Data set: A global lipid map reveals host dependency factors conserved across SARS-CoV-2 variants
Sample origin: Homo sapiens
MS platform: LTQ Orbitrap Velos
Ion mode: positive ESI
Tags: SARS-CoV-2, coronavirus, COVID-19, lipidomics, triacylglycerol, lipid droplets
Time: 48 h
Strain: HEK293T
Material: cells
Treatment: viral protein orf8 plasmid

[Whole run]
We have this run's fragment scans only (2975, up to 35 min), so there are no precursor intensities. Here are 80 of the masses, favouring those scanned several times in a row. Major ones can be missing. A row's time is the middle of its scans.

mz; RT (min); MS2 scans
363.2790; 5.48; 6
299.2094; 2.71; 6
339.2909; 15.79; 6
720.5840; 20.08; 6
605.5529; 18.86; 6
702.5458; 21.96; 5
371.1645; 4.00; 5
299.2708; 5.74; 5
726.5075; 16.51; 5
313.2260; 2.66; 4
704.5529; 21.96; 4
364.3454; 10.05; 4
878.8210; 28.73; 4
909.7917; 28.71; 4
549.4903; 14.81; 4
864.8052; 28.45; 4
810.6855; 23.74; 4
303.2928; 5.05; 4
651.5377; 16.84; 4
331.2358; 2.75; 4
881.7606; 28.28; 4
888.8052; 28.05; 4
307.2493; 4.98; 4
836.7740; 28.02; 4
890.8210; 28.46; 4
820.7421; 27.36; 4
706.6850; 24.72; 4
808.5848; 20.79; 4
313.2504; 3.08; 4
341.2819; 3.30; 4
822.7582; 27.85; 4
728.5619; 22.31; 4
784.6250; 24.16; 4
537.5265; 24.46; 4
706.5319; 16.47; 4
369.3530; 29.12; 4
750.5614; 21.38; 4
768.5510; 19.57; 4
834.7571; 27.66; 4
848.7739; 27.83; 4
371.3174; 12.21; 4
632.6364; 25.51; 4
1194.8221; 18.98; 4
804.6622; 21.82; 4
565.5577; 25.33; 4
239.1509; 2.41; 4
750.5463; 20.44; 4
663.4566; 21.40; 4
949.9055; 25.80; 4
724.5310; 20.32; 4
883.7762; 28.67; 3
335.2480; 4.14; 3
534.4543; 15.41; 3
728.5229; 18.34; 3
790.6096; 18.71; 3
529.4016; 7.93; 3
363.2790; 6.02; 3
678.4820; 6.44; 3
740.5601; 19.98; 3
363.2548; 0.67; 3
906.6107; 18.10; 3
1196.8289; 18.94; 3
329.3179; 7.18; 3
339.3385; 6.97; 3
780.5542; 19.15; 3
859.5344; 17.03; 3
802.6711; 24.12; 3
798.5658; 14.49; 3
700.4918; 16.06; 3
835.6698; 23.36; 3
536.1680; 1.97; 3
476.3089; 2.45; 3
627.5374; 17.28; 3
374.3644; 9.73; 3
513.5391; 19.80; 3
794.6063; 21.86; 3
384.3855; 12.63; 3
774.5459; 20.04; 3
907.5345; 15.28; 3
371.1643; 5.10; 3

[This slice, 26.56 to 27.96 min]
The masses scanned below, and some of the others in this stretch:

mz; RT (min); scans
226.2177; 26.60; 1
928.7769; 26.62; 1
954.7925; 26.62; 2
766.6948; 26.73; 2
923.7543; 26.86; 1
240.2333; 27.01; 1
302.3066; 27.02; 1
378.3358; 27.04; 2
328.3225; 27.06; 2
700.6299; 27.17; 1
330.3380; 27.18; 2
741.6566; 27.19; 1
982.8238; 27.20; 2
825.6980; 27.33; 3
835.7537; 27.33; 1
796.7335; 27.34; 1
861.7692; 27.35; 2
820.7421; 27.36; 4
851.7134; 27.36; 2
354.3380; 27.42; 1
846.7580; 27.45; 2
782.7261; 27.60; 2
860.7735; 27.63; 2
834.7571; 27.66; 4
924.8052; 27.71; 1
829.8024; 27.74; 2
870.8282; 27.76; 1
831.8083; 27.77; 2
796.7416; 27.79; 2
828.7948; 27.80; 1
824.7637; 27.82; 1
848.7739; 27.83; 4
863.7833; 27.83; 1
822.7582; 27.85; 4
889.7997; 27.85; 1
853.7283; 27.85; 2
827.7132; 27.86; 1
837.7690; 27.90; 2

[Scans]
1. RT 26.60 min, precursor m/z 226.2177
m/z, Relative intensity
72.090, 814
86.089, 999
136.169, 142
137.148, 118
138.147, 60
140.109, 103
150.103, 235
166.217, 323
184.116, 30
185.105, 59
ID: Best ion formula, uncertain: C14H28NO+. This scan alone may not settle the call. Much of the strong signal is not assigned to this ion.

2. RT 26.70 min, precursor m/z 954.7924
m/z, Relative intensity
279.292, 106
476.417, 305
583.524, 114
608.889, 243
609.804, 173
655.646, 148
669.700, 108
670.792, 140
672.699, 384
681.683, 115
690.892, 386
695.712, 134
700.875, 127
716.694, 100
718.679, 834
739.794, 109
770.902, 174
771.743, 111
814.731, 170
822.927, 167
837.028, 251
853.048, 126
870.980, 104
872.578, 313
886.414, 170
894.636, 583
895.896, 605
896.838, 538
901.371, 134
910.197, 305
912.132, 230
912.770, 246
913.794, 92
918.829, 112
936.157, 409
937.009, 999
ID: Best ion formula, uncertain: C56H109NO8P+.

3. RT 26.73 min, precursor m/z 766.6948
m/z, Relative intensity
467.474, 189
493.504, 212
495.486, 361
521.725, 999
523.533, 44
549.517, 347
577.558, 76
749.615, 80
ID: Best ion formula, uncertain: C47H92NO6+.

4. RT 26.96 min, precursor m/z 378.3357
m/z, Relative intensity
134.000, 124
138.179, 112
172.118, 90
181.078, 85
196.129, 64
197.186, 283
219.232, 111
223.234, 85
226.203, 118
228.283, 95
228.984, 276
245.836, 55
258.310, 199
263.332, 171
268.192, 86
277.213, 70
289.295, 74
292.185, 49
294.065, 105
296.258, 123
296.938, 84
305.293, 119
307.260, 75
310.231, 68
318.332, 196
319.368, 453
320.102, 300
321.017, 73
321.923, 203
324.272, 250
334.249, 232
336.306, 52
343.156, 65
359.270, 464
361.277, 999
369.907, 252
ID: Best ion formula, uncertain: C22H45NNaO2+. Another ion of the same compound would help confirm this. Much of the strong signal is not assigned to this ion.

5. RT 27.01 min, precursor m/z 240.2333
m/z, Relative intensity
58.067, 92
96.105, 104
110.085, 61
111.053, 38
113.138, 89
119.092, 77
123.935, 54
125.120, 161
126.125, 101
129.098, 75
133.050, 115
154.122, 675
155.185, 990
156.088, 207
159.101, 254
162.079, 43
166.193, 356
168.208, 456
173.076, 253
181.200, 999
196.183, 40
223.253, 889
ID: Best ion formula, uncertain: C15H30NO+. This scan alone may not settle the call. Much of the strong signal is not assigned to this ion.

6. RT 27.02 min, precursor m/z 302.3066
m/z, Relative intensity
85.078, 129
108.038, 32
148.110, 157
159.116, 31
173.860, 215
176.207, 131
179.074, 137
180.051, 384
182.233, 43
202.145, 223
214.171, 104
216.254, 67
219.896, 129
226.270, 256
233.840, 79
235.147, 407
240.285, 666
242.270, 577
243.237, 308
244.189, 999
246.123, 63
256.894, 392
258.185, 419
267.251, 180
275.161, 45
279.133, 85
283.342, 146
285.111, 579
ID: Best ion formula, uncertain: C18H40NO2+. Much of the strong signal is not assigned to this ion.

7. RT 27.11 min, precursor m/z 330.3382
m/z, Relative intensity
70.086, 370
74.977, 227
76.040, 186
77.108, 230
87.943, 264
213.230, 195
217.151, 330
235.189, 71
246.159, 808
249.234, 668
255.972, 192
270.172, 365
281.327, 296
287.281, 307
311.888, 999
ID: Best ion formula, uncertain: C20H44NO2+. Much of the strong signal is not assigned to this ion.

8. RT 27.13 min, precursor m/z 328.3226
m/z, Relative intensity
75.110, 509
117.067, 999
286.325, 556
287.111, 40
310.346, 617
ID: Ion formula C20H42NO2+; adduct and structure open. Much of the strong signal is not assigned to this ion.

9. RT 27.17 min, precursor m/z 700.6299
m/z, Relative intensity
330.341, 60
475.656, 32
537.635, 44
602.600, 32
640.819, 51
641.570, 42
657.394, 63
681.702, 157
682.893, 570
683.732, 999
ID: Best ion formula, uncertain: C42H86NO4S+. This scan alone may not settle the call. Much of the strong signal is not assigned to this ion.

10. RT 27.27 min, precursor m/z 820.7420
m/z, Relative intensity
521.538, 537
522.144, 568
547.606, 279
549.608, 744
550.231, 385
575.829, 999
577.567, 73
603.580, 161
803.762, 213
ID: Best ion formula, uncertain: C51H98NO6+. This scan alone may not settle the call. Much of the strong signal is not assigned to this ion.

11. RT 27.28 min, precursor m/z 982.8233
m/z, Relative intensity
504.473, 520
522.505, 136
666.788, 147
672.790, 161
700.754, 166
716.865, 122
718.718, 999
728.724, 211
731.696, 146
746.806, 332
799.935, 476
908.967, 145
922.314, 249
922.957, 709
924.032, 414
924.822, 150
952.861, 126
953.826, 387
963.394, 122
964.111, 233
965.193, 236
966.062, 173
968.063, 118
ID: Ion formula C58H113NO8P+; adduct and structure open. Another ion of the same compound would help confirm this.

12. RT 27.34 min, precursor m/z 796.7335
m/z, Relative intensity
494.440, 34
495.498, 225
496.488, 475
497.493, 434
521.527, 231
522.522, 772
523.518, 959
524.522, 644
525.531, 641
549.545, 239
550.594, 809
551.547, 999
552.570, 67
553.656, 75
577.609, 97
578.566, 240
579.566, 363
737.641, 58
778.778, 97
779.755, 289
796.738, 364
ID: Best ion formula, uncertain: C49H96NO6+. The selected precursor is its M+2 isotope peak.

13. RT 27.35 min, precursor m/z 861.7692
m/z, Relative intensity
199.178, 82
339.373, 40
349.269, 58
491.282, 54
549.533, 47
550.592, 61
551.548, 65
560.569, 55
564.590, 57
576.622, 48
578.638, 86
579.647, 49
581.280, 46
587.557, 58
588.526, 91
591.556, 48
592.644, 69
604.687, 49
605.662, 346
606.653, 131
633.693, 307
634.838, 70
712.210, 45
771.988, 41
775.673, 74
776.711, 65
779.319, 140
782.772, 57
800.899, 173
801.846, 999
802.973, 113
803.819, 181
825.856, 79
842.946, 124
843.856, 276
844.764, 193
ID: Best ion formula, uncertain: C53H101N2O6+. Another ion of the same compound would help confirm this.

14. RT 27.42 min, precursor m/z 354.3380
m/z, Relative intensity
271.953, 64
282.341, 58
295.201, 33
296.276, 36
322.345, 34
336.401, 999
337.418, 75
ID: Best ion formula, uncertain: C22H44NO2+. This scan alone may not settle the call. Much of the strong signal is not assigned to this ion.

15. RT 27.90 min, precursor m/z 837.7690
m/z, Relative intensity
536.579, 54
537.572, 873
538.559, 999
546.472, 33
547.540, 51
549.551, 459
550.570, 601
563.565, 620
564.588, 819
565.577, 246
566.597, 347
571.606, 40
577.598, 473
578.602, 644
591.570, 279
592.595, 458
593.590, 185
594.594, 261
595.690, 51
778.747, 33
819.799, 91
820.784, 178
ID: Best ion formula, uncertain: C51H101N2O6+. Another ion of the same compound would help confirm this. Estimated probability 0.60.
Assigned peaks: 536.579 C36H74NO+ | 538.559 C35H72NO2+ | 593.590 C39H77O3+

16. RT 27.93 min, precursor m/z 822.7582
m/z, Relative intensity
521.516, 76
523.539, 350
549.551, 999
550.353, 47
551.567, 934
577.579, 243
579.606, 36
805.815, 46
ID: Best ion formula, uncertain: C51H100NO6+. This scan alone may not settle the call. Estimated probability 0.72.

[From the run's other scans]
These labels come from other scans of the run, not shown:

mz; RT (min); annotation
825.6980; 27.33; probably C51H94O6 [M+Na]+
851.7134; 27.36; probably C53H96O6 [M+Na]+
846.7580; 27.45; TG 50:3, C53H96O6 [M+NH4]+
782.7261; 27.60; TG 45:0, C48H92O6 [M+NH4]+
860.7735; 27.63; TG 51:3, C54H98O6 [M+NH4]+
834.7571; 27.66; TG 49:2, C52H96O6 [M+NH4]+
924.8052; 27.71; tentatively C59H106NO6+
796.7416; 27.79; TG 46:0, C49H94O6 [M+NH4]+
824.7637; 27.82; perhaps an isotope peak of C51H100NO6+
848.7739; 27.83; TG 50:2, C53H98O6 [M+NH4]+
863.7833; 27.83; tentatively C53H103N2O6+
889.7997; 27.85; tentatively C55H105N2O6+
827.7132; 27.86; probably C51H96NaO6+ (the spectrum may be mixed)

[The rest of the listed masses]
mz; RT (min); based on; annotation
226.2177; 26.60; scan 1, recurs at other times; tentatively C14H28NO+ (the spectrum may be mixed) (perhaps background, or a peak's tail)
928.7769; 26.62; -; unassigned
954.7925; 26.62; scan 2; tentatively C56H109NO8P+
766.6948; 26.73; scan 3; tentatively C47H92NO6+
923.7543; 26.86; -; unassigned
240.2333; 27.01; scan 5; tentatively C15H30NO+ (the spectrum may be mixed)
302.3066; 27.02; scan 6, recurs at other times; tentatively C18H40NO2+ (the spectrum may be mixed) (perhaps background, or a peak's tail)
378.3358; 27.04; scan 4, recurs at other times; tentatively C22H45NNaO2+ (the spectrum may be mixed) (perhaps background, or a peak's tail)
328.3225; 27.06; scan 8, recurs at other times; probably C20H42NO2+ (the spectrum may be mixed) (perhaps background, or a peak's tail)
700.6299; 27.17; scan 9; tentatively C42H86NO4S+ (the spectrum may be mixed)
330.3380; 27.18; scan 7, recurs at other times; tentatively C20H44NO2+ (the spectrum may be mixed) (perhaps background, or a peak's tail)
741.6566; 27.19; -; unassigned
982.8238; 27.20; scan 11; probably C58H113NO8P+
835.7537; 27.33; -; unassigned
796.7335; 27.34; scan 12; perhaps an isotope peak of C49H96NO6+
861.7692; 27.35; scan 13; tentatively C53H101N2O6+
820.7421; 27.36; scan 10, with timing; probably [M+NH4]+ of the molecule that gives 825.6980 (C51H94O6)
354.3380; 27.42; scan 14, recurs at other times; tentatively C22H44NO2+ (the spectrum may be mixed) (perhaps background, or a peak's tail)
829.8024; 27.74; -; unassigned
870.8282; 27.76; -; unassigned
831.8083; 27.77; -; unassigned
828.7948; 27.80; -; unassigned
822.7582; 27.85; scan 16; tentatively C51H100NO6+
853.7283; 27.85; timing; probably [M+Na]+ of the molecule that gives 848.7739 (TG 50:2)
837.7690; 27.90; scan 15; tentatively C51H101N2O6+

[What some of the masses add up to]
- At 27.33 min, 2 masses probably come from one molecule, C51H94O6: 825.6980 [M+Na]+ and 820.7421 [M+NH4]+.
- At 27.83 min, 2 masses probably come from one molecule, TG 50:2 (C53H98O6): 848.7739 [M+NH4]+ and 853.7283 [M+Na]+.